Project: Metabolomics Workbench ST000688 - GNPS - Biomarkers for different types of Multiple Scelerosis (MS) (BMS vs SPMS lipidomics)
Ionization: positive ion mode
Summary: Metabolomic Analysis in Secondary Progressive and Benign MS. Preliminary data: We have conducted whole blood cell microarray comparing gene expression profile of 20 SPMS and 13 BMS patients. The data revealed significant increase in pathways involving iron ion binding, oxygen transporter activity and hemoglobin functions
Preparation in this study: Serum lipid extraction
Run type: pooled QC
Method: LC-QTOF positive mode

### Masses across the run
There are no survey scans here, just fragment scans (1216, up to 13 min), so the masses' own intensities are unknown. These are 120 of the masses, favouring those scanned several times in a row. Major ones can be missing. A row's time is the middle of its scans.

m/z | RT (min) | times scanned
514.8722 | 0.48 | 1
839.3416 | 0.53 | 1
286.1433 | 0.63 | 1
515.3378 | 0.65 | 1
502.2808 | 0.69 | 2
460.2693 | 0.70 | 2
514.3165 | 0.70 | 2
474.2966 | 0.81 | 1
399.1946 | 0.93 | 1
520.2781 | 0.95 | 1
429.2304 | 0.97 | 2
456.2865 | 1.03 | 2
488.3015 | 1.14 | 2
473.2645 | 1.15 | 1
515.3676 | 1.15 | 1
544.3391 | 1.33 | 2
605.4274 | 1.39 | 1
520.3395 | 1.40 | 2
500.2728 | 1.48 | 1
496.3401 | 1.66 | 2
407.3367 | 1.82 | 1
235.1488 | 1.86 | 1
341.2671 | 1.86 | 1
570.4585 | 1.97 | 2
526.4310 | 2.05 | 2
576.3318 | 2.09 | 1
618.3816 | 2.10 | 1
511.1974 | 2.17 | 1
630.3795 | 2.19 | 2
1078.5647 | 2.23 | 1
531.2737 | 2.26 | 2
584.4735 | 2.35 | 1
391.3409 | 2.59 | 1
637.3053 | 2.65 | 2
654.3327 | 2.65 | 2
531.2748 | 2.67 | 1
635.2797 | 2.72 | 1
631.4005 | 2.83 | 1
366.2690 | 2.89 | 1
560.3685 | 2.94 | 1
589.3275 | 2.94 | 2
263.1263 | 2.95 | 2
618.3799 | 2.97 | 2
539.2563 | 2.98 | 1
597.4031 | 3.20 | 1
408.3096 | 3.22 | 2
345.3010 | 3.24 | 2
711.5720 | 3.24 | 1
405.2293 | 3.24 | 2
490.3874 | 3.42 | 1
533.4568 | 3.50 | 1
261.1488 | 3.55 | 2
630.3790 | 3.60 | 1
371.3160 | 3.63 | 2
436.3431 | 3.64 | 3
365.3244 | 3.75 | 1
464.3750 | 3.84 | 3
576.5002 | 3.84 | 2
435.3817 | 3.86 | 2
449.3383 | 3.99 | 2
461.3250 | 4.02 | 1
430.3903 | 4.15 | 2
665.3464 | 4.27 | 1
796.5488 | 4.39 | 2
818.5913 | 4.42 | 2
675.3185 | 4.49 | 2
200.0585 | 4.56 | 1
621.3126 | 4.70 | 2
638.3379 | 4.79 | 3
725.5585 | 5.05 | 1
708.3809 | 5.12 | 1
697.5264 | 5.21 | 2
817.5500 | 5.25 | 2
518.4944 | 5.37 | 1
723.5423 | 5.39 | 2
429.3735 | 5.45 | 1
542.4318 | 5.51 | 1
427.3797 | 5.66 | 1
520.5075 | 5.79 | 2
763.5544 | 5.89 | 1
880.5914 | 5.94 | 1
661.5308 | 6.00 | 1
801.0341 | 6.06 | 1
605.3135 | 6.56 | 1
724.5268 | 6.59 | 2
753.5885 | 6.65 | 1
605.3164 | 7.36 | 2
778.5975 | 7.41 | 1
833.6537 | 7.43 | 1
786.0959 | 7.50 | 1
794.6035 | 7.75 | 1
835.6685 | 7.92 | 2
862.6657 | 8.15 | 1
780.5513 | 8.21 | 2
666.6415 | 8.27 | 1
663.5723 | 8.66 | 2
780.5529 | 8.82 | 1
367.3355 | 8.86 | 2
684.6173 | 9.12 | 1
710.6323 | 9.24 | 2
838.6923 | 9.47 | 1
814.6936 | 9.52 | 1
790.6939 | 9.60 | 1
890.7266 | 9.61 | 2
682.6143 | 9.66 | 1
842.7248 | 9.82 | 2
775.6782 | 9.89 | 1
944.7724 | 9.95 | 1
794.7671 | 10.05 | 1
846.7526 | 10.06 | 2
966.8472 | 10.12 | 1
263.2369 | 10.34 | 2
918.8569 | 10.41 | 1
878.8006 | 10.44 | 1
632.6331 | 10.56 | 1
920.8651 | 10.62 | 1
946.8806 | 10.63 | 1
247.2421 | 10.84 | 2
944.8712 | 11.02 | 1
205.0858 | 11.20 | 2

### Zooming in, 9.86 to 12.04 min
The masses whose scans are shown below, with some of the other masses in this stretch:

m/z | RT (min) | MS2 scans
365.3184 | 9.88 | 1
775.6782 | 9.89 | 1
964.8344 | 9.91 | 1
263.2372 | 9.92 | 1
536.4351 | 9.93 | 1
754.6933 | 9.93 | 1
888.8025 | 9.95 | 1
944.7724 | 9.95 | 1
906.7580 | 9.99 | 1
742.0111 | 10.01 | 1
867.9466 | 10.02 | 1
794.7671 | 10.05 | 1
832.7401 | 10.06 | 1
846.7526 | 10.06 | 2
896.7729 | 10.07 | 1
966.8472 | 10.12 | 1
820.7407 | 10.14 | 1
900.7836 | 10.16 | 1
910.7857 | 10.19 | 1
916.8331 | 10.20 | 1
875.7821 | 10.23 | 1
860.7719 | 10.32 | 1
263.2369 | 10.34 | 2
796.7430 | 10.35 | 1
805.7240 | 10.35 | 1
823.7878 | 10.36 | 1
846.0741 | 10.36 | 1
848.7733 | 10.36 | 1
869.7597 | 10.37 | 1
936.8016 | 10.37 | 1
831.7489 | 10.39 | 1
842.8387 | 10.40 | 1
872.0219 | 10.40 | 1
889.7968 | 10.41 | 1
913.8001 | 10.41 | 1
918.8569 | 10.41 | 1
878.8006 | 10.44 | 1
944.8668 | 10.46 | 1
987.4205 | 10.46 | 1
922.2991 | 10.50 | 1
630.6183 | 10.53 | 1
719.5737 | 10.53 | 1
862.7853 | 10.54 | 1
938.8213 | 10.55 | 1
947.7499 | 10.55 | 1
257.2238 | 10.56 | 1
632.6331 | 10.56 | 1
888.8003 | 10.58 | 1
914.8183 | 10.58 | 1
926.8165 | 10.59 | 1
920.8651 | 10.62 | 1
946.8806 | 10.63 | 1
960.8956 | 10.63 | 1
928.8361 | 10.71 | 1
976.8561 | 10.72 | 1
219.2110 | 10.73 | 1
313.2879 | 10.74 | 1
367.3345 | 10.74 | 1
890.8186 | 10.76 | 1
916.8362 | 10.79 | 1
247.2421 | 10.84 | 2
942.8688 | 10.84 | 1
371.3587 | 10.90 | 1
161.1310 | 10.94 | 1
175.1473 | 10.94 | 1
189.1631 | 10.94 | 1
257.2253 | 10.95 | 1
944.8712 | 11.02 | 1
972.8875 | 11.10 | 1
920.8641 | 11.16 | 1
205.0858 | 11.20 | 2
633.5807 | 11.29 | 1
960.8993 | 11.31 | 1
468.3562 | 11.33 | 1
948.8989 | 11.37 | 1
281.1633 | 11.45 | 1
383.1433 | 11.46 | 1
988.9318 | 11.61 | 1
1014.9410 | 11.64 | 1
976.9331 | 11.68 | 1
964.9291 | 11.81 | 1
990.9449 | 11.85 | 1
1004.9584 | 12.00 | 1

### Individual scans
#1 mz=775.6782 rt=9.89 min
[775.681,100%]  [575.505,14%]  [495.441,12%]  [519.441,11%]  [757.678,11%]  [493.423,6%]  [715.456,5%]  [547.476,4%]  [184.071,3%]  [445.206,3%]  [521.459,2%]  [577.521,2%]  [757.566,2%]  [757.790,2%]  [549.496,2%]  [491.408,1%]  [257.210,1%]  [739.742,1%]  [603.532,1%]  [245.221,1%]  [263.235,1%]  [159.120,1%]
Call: Likely formula C49H90O6 ([M+H]+, ion C49H91O6+). Estimated probability 0.97. Likely class: Glycerolipids.
Fragment ions:
  775.681 C49H91O6+ (precursor)
  603.532 C39H71O4+
  577.521 C37H69O4+
  575.505 C37H67O4+
  547.476 C35H63O4+
  521.459 C33H61O4+
  519.441 C33H59O4+
  495.441 C31H59O4+
  493.423 C31H57O4+
  491.408 C31H55O4+
  263.235 C18H31O+
  257.210 C15H29O3+

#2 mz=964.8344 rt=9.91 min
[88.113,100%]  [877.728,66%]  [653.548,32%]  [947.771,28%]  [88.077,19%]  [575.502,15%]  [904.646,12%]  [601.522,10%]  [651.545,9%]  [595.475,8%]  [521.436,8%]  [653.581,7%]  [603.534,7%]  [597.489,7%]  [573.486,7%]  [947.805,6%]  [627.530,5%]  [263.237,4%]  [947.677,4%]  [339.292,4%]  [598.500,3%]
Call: Ion formula probably C62H110NO6+. Estimated probability 0.83.
Fragment ions:
  947.805 C62H107O6+
  877.728 C57H97O6+
  653.581 C44H77O3+
  653.548 C43H73O4+
  627.530 C41H71O4+
  603.534 C39H71O4+
  597.489 C39H65O4+
  595.475 C39H63O4+
  575.502 C37H67O4+
  573.486 C37H65O4+
  263.237 C18H31O+
  88.113 C5H14N+
  88.077 C4H10NO+

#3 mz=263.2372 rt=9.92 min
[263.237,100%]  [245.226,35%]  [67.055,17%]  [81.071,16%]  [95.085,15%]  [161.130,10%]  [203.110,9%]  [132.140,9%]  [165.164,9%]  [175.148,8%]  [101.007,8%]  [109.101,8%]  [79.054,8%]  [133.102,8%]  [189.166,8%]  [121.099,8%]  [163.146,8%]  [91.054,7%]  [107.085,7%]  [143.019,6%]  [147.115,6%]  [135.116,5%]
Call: The ion is C18H31O+. Estimated probability 1.00. Likely class: Fatty Acyls.
Fragment ions:
  263.237 C18H31O+ (precursor)
  245.226 C18H29+
  175.148 C13H19+
  165.164 C12H21+
  135.116 C10H15+
  133.102 C10H13+
  109.101 C8H13+
  107.085 C8H11+
  95.085 C7H11+
  91.054 C7H7+
  81.071 C6H9+
  79.054 C6H7+
  67.055 C5H7+

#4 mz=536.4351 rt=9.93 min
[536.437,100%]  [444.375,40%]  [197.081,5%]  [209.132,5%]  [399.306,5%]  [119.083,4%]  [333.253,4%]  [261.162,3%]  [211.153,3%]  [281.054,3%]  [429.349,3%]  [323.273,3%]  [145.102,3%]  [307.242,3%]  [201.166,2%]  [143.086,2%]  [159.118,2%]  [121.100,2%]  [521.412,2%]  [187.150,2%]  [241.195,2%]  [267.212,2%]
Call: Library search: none. Formula: undetermined. By mass alone: 159.118 C12H15+, 145.102 C11H13+, 143.086 C11H11+.

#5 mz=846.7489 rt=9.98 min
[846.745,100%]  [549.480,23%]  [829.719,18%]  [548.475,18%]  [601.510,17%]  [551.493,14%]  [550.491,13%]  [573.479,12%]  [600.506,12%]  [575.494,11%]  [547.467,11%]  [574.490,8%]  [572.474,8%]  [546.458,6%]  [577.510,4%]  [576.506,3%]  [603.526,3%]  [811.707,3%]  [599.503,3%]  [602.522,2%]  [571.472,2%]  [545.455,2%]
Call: Ion formula probably C53H98NO6+. The selected precursor is its M+2 isotope peak. Estimated probability 0.84.

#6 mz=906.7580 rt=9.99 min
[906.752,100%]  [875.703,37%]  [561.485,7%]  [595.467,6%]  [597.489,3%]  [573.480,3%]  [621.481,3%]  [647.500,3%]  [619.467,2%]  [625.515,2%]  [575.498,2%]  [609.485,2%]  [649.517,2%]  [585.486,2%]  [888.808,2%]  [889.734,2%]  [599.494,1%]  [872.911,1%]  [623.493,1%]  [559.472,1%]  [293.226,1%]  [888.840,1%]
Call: Ion formula probably C58H100NO6+.

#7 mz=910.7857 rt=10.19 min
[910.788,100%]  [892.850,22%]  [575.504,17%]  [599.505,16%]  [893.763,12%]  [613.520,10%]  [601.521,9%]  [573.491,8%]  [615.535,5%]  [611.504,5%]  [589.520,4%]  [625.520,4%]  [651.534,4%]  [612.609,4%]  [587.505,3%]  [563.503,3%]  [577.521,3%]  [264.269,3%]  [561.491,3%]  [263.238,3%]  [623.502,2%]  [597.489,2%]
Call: [M+NH4]+ of TG 55:6, C58H100O6 (rule-based lipid annotation).
Fragment ions:
  910.788 C58H104NO6+ (precursor)
  893.763 C58H101O6+
  651.534 C43H71O4+
  625.520 C41H69O4+
  623.502 C41H67O4+
  615.535 C40H71O4+
  613.520 C40H69O4+
  612.609 C42H78NO+
  611.504 C40H67O4+
  601.521 C39H69O4+
  599.505 C39H67O4+
  597.489 C39H65O4+
  589.520 C38H69O4+
  587.505 C38H67O4+
  577.521 C37H69O4+
  575.504 C37H67O4+
  573.491 C37H65O4+
  563.503 C36H67O4+
  264.269 C18H34N+
  263.238 C18H31O+

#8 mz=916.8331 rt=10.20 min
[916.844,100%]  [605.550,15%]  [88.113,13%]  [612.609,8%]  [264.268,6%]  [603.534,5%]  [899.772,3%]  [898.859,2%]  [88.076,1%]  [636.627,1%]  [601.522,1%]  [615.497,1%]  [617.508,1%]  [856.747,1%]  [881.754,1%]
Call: The ion is C58H110NO6+. Estimated probability 0.95. Likely class: Glycerolipids.
Fragment ions:
  636.627 C41H82NO3+
  612.609 C42H78NO+
  605.550 C39H73O4+
  603.534 C39H71O4+
  601.522 C39H69O4+
  264.268 C18H34N+

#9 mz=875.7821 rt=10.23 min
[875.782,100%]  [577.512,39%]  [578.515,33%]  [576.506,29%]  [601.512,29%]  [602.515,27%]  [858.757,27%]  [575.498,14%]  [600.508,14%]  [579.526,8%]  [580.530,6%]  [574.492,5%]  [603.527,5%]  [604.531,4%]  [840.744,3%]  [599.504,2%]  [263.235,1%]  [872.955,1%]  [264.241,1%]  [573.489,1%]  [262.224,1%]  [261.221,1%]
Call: Ion formula probably C54H103N2O6+. Estimated probability 0.55.
Fragment ions:
  875.782 C54H103N2O6+ (precursor)
  858.757 C54H100NO6+
  840.744 C54H98NO5+
  604.531 C38H70NO4+
  603.527 C34H71N2O6+
  602.515 C38H68NO4+
  601.512 C34H69N2O6+
  580.530 C36H70NO4+
  578.515 C36H68NO4+
  577.512 C32H69N2O6+
Candidates for C54H99NO6 [M+NH4]+, with the chance of each:
  CCCCCC=CCC=CCCCCCCCC(=O)OC(COC(=O)CCCCCCCC=CCCCCCCCN)COC(=O)CCCCCCCCCCCCCCC (in silico) 0.07
  CCCCCC=CCC=CCCCCCCCC(=O)OCC(COC(=O)CCCCCCCC=CCCCCCCCN)OC(=O)CCCCCCCCCCCCCCC (in silico) 0.04
  not listed 0.89

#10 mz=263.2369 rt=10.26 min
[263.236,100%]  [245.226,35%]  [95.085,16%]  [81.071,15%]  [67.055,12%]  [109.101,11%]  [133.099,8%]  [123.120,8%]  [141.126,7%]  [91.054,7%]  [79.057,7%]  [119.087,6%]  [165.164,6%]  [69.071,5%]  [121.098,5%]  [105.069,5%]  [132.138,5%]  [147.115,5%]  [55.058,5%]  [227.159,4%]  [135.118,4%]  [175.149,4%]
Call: The ion is C18H31O+. Estimated probability 1.00. Likely class: Fatty Acyls.
Fragment ions:
  263.236 C18H31O+ (precursor)
  245.226 C18H29+
  175.149 C13H19+
  165.164 C12H21+
  141.126 C9H17O+
  135.118 C10H15+
  109.101 C8H13+
  105.069 C8H9+
  95.085 C7H11+
  91.054 C7H7+
  81.071 C6H9+
  67.055 C5H7+

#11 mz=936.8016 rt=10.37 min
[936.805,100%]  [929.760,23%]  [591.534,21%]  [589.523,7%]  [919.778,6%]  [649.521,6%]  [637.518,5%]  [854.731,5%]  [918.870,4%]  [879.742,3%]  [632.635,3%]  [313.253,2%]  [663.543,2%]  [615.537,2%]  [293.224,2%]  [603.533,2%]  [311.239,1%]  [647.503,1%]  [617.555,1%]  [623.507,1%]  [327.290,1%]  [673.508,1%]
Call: The ion is C60H106NO6+. Estimated probability 0.98. Likely class: Glycerolipids.
Fragment ions:
  936.805 C60H106NO6+ (precursor)
  919.778 C60H103O6+
  879.742 C57H99O6+
  854.731 C58H96NO3+
  649.521 C43H69O4+
  637.518 C42H69O4+
  632.635 C42H82NO2+
  623.507 C41H67O4+
  603.533 C39H71O4+
  591.534 C38H71O4+
  327.290 C20H39O3+
  313.253 C22H33O+
  311.239 C22H31O+
  293.224 C22H29+

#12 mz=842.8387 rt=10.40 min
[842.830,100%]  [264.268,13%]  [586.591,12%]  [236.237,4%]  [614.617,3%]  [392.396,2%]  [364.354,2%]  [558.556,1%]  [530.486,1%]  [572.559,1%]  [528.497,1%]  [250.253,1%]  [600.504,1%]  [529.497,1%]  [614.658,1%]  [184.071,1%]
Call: A weak lead: Cer 56:3;O2, C56H107NO3, [M+H]+. Estimated probability 0.61.
Fragment ions:
  842.830 C56H108NO3+ (precursor)
  614.658 C43H84N+
  586.591 C40H76NO+
  558.556 C38H72NO+
  529.497 C36H65O2+
  364.354 C24H46NO+
  264.268 C18H34N+
  250.253 C17H32N+
  236.237 C16H30N+

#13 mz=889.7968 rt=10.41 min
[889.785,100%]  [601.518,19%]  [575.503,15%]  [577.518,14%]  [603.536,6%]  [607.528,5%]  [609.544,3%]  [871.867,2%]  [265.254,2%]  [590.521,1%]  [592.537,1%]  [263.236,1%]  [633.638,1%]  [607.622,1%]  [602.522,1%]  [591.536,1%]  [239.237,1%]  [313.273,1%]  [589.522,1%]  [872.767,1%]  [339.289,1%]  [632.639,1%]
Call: The ion is C55H105N2O6+. Another ion of the same compound would help confirm this. Estimated probability 0.93.
Fragment ions:
  889.785 C55H105N2O6+ (precursor)
  872.767 C55H102NO6+
  609.544 C38H73O5+
  607.622 C44H79+
  607.528 C38H71O5+
  603.536 C39H71O4+
  591.536 C38H71O4+
  589.522 C38H69O4+
  339.289 C21H39O3+
  313.273 C19H37O3+
  265.254 C18H33O+
  263.236 C18H31O+
  239.237 C16H31O+

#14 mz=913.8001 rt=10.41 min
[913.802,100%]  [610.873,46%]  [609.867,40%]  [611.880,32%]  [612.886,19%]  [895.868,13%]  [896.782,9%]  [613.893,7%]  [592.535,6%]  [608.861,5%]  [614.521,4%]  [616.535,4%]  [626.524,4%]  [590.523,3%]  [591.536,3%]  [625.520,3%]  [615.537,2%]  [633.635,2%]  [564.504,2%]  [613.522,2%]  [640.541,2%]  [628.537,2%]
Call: Ion formula probably C58H106NO6+. The selected precursor is its M+1 isotope peak.

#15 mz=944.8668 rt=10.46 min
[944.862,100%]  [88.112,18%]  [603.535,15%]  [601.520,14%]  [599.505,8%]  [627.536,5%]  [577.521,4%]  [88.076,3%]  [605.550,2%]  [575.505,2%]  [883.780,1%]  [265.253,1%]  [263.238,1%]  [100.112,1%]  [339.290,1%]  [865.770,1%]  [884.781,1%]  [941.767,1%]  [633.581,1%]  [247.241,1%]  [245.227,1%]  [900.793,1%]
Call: The ion is C60H114NO6+. Estimated probability 0.93. Likely class: Glycerolipids.
Fragment ions:
  944.862 C60H114NO6+ (precursor)
  605.550 C39H73O4+
  603.535 C39H71O4+
  601.520 C39H69O4+
  577.521 C37H69O4+
  575.505 C37H67O4+
  339.290 C21H39O3+
  265.253 C18H33O+
  263.238 C18H31O+

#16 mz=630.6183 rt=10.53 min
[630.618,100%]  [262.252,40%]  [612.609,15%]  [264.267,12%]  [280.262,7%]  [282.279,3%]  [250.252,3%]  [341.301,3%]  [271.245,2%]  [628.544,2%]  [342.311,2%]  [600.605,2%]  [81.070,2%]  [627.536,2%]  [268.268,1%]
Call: Cer 42:2;O2, C42H81NO3, [M+H-H2O]+; ceramide by its class-specific fragments.
Fragment ions:
  630.618 C42H80NO2+ (precursor)
  612.609 C42H78NO+
  600.605 C41H78NO+
  282.279 C18H36NO+
  280.262 C18H34NO+
  264.267 C18H34N+
  262.252 C18H32N+
  250.252 C17H32N+
  81.070 C6H9+

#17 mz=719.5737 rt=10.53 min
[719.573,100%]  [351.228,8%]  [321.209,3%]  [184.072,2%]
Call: Likely the lipid CE 22:6 (C49H76O2, [M+Na]+). Another ion of the same compound would help confirm this. Estimated probability 0.72.
Fragment ions:
  719.573 C49H76NaO2+ (precursor)
  351.228 C22H32NaO2+

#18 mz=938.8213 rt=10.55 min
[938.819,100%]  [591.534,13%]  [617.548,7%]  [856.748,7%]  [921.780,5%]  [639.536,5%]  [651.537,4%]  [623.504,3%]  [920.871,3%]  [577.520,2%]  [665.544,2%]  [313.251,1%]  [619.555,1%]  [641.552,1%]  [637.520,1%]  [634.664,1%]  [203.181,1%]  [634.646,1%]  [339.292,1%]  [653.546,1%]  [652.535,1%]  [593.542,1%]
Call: Ion formula probably C60H108NO6+. Estimated probability 0.79.
Fragment ions:
  938.819 C60H108NO6+ (precursor)
  856.748 C58H98NO3+
  665.544 C44H73O4+
  653.546 C43H73O4+
  651.537 C43H71O4+
  641.552 C42H73O4+
  639.536 C42H71O4+
  637.520 C42H69O4+
  634.646 C42H84NO2+
  623.504 C41H67O4+
  617.548 C40H73O4+
  591.534 C38H71O4+
  577.520 C37H69O4+
  313.251 C22H33O+
  203.181 C15H23+

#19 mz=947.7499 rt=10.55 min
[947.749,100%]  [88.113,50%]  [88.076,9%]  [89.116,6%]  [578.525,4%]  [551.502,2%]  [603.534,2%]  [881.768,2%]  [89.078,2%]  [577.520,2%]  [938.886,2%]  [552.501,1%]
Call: The ion is C59H104KO6+. Another ion of the same compound would help confirm this.

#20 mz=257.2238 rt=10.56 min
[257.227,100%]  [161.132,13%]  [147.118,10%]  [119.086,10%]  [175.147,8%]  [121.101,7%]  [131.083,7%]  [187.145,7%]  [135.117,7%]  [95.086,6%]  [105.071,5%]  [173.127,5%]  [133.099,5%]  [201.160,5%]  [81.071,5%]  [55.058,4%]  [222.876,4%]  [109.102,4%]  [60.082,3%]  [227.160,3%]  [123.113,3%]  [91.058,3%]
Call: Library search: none. Formula candidates: C14H29N2O2+ 0.21. Precursor loses C4H8 to 201.160. By mass alone: 161.132 C12H17+, 135.117 C10H15+, 121.101 C9H13+, 109.102 C8H13+, 95.086 C7H11+, 81.071 C6H9+, 60.082 C3H10N+.

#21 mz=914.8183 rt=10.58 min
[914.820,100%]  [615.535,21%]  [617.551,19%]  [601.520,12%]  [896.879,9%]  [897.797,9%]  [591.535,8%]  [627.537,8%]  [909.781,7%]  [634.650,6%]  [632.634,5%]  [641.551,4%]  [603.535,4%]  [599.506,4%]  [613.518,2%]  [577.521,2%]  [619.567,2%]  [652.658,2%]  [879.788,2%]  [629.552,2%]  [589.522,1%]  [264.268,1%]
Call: The ion is C58H108NO6+. Estimated probability 0.99.
Fragment ions:
  914.820 C58H108NO6+ (precursor)
  652.658 C42H86NO3+
  641.551 C42H73O4+
  634.650 C42H84NO2+
  632.634 C42H82NO2+
  629.552 C41H73O4+
  627.537 C41H71O4+
  619.567 C40H75O4+
  617.551 C40H73O4+
  615.535 C40H71O4+
  613.518 C40H69O4+
  603.535 C39H71O4+
  601.520 C39H69O4+
  599.506 C39H67O4+
  591.535 C38H71O4+
  589.522 C38H69O4+
  577.521 C37H69O4+
  264.268 C18H34N+

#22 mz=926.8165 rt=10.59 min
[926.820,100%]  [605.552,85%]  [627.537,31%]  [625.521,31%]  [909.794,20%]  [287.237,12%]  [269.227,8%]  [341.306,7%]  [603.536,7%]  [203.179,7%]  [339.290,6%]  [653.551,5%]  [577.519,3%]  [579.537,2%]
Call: triacylglycerol; TG 56:5; C59H104O6; [M+NH4]+.
Fragment ions:
  926.820 C59H108NO6+ (precursor)
  909.794 C59H105O6+
  653.551 C43H73O4+
  627.537 C41H71O4+
  625.521 C41H69O4+
  605.552 C39H73O4+
  603.536 C39H71O4+
  341.306 C21H41O3+
  339.290 C21H39O3+
  287.237 C20H31O+
  269.227 C20H29+
  203.179 C15H23+

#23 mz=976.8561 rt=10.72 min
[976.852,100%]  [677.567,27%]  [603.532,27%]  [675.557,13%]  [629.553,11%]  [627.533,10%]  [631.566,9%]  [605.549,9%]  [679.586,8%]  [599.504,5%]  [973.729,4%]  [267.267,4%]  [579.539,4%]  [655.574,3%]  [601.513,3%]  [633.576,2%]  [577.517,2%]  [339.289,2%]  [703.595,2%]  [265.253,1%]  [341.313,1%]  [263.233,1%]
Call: Ion formula probably C60H114NO8+.
Fragment ions:
  976.852 C60H114NO8+ (precursor)
  679.586 C42H79O6+
  677.567 C42H77O6+
  675.557 C42H75O6+
  633.576 C41H77O4+
  631.566 C41H75O4+
  629.553 C41H73O4+
  605.549 C39H73O4+
  603.532 C39H71O4+
  579.539 C37H71O4+
  577.517 C37H69O4+
  339.289 C21H39O3+
  267.267 C18H35O+
  265.253 C18H33O+

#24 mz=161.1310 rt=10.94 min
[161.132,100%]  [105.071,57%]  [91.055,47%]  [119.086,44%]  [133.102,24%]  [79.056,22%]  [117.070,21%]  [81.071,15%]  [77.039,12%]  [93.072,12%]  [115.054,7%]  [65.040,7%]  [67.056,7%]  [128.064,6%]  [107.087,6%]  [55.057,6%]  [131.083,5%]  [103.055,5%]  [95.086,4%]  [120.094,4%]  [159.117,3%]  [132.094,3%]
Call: The ion is C12H17+. Estimated probability 1.00.
Fragment ions:
  161.132 C12H17+ (precursor)
  133.102 C10H13+
  119.086 C9H11+
  117.070 C9H9+
  105.071 C8H9+
  103.055 C8H7+
  95.086 C7H11+
  91.055 C7H7+
  81.071 C6H9+
  77.039 C6H5+

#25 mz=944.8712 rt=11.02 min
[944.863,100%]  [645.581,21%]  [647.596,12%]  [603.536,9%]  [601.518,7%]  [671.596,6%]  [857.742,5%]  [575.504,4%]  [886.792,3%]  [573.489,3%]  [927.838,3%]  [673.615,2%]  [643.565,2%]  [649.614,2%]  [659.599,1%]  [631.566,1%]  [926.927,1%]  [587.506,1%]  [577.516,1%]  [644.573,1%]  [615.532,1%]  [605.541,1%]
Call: Ion formula probably C60H114NO6+. Estimated probability 0.54.
Fragment ions:
  944.863 C60H114NO6+ (precursor)
  927.838 C60H111O6+
  673.615 C44H81O4+
  671.596 C44H79O4+
  659.599 C43H79O4+
  649.614 C42H81O4+
  647.596 C42H79O4+
  645.581 C42H77O4+
  643.565 C42H75O4+
  631.566 C41H75O4+
  603.536 C39H71O4+
  601.518 C39H69O4+
  587.506 C38H67O4+
  577.516 C37H69O4+
  575.504 C37H67O4+
  573.489 C37H65O4+

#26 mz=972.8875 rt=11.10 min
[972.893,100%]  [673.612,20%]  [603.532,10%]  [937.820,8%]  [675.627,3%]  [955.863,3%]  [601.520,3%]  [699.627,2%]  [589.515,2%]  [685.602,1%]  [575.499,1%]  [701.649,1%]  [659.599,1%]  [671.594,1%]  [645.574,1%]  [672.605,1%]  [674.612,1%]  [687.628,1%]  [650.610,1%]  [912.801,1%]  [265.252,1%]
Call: Likely formula C62H114O6 ([M+NH4]+, ion C62H118NO6+). Estimated probability 0.91. Likely class: Glycerolipids.
Fragment ions:
  972.893 C62H118NO6+ (precursor)
  955.863 C62H115O6+
  701.649 C46H85O4+
  699.627 C46H83O4+
  675.627 C44H83O4+
  673.612 C44H81O4+
  671.594 C44H79O4+
  659.599 C43H79O4+
  603.532 C39H71O4+
  601.520 C39H69O4+
  589.515 C38H69O4+
  575.499 C37H67O4+

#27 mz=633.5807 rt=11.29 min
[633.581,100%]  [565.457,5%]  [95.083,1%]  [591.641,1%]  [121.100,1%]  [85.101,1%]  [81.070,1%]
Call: Ion formula probably C41H77O4+.

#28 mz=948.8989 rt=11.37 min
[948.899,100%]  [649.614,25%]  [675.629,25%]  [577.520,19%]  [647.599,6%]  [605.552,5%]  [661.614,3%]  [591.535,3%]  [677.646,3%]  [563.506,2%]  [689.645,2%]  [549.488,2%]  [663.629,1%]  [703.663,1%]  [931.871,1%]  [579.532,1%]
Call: Level 3: TG 57:1 | C60H114O6 | [M+NH4]+.
Fragment ions:
  948.899 C60H118NO6+ (precursor)
  703.663 C46H87O4+
  689.645 C45H85O4+
  677.646 C44H85O4+
  675.629 C44H83O4+
  663.629 C43H83O4+
  661.614 C43H81O4+
  649.614 C42H81O4+
  647.599 C42H79O4+
  605.552 C39H73O4+
  591.535 C38H71O4+
  577.520 C37H69O4+
  563.506 C36H67O4+
  549.488 C35H65O4+

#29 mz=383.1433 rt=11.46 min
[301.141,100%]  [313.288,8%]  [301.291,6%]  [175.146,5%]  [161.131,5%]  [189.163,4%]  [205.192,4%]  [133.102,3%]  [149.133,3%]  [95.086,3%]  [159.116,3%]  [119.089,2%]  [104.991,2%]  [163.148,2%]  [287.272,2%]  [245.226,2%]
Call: Ion formula probably C20H24NaO6+. Estimated probability 0.62.

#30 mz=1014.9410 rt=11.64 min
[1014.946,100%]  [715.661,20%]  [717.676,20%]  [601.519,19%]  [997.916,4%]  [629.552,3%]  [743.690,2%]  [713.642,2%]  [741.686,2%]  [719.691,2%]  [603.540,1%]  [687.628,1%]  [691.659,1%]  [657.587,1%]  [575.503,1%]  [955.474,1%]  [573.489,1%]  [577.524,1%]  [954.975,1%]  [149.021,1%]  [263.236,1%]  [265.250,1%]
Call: [M+NH4]+ of TG 62:3, C65H120O6 (rule-based lipid annotation).
Fragment ions:
  1014.946 C65H124NO6+ (precursor)
  997.916 C65H121O6+
  743.690 C49H91O4+
  719.691 C47H91O4+
  717.676 C47H89O4+
  715.661 C47H87O4+
  713.642 C47H85O4+
  691.659 C45H87O4+
  687.628 C45H83O4+
  629.552 C41H73O4+
  601.519 C39H69O4+
  575.503 C37H67O4+

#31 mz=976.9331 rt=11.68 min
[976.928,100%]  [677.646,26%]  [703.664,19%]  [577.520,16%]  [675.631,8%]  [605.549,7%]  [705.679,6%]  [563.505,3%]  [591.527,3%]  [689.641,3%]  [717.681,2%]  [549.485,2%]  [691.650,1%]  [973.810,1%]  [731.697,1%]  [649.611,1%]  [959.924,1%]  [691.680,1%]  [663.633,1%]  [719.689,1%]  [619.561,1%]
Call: triacylglycerol; TG 59:1; C62H118O6; [M+NH4]+.
Fragment ions:
  976.928 C62H122NO6+ (precursor)
  705.679 C46H89O4+
  703.664 C46H87O4+
  689.641 C45H85O4+
  677.646 C44H85O4+
  675.631 C44H83O4+
  605.549 C39H73O4+
  577.520 C37H69O4+
  563.505 C36H67O4+
  549.485 C35H65O4+

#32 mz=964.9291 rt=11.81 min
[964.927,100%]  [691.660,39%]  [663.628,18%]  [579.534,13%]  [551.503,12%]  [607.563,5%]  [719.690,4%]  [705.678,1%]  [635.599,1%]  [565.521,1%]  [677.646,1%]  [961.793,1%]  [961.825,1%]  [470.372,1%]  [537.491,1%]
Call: triacylglycerol; TG 58:0; C61H118O6; [M+NH4]+. Sum composition; the individual chains are not resolved.
Fragment ions:
  964.927 C61H122NO6+ (precursor)
  719.690 C47H91O4+
  691.660 C45H87O4+
  663.628 C43H83O4+
  607.563 C39H75O4+
  579.534 C37H71O4+
  551.503 C35H67O4+

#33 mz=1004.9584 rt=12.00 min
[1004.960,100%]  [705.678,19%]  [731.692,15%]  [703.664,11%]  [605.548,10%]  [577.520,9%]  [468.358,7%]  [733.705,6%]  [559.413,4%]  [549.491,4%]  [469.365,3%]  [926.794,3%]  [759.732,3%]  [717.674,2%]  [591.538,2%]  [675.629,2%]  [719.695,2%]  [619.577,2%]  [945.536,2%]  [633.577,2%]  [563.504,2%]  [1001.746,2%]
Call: [M+NH4]+ of TG 61:1, C64H122O6 (rule-based lipid annotation).
Fragment ions:
  1004.960 C64H126NO6+ (precursor)
  733.705 C48H93O4+
  731.692 C48H91O4+
  719.695 C47H91O4+
  717.674 C47H89O4+
  705.678 C46H89O4+
  703.664 C46H87O4+
  675.629 C44H83O4+
  633.577 C41H77O4+
  605.548 C39H73O4+
  591.538 C38H71O4+
  577.520 C37H69O4+
  563.504 C36H67O4+
  469.365 C31H49O3+

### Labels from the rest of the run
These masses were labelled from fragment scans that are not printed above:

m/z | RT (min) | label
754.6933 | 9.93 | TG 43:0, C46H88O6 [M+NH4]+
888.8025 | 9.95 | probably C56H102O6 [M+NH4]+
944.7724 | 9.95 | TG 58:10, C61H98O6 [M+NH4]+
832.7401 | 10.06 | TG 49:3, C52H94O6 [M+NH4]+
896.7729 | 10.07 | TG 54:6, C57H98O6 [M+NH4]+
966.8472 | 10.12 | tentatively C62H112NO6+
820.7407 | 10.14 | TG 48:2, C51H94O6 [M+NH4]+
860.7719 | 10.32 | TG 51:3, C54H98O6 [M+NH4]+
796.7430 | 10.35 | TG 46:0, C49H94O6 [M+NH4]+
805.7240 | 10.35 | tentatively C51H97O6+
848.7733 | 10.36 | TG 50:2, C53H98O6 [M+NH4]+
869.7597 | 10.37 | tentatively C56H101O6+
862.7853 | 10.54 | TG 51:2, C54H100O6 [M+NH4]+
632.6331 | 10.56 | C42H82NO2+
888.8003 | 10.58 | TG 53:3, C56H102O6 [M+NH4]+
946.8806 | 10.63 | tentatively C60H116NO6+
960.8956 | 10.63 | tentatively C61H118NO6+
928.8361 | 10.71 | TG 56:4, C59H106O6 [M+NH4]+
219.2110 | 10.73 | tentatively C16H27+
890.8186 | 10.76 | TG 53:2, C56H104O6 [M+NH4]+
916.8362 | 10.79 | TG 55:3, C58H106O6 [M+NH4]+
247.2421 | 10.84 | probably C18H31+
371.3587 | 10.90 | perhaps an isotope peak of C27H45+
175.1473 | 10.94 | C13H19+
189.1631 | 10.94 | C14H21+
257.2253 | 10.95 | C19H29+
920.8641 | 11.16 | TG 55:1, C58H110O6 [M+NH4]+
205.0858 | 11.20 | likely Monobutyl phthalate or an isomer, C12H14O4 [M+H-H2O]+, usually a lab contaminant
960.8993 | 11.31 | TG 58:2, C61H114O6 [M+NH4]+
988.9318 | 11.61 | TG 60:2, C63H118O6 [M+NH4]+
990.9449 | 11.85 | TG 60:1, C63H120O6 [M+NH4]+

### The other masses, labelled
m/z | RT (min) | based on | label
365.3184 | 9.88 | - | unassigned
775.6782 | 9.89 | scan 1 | probably C49H90O6 [M+H]+
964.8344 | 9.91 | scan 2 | tentatively C62H110NO6+
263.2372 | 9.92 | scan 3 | C18H31O+
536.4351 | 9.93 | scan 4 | unassigned
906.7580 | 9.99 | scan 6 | tentatively C58H100NO6+
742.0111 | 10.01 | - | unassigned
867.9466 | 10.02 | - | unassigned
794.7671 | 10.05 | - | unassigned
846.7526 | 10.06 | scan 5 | perhaps an isotope peak of C53H98NO6+
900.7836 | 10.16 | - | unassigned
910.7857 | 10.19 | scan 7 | TG 55:6, C58H100O6 [M+NH4]+
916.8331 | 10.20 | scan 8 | C58H110NO6+
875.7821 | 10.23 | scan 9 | tentatively C54H103N2O6+
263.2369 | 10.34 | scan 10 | C18H31O+
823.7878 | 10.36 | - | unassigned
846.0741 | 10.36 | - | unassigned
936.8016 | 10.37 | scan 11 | C60H106NO6+
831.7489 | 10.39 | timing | probably [M+H]+ of the molecule that gives 848.7733 (TG 50:2)
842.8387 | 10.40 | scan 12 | tentatively Cer 56:3;O2, C56H107NO3 [M+H]+
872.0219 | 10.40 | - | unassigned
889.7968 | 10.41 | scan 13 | probably C55H105N2O6+
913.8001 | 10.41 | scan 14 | perhaps an isotope peak of C58H106NO6+
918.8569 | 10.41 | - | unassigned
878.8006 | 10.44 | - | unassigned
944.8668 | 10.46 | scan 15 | C60H114NO6+
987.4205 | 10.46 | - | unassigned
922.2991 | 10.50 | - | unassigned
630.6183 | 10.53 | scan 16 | Cer 42:2;O2, C42H81NO3 [M+H-H2O]+
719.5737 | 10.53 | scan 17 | likely CE 22:6, C49H76O2 [M+Na]+
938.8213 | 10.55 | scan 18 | tentatively C60H108NO6+
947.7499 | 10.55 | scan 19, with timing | probably [M+K]+ of the molecule that gives 926.8165 (TG 56:5)
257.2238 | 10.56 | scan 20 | unassigned
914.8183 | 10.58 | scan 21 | C58H108NO6+
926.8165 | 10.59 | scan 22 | TG 56:5, C59H104O6 [M+NH4]+
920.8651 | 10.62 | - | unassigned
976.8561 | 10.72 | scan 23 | tentatively C60H114NO8+
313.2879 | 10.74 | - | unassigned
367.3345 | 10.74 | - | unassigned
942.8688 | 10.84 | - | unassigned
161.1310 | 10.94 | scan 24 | C12H17+
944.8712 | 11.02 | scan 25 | tentatively C60H114NO6+
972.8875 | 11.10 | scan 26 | probably C62H114O6 [M+NH4]+
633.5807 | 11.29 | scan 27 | tentatively C41H77O4+
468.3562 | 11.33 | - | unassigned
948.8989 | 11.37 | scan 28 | TG 57:1, C60H114O6 [M+NH4]+
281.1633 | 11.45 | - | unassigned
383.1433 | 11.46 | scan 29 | tentatively C20H24NaO6+
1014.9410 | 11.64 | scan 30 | TG 62:3, C65H120O6 [M+NH4]+
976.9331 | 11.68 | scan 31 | TG 59:1, C62H118O6 [M+NH4]+
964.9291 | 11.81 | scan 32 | TG 58:0, C61H118O6 [M+NH4]+
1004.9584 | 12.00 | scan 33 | TG 61:1, C64H122O6 [M+NH4]+

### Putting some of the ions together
- At 10.36 min, 2 masses probably come from one molecule, TG 50:2 (C53H98O6): 848.7733 [M+NH4]+ and 831.7489 [M+H]+.
- At 10.59 min, 2 masses probably come from one molecule, TG 56:5 (C59H104O6): 926.8165 [M+NH4]+ and 947.7499 [M+K]+.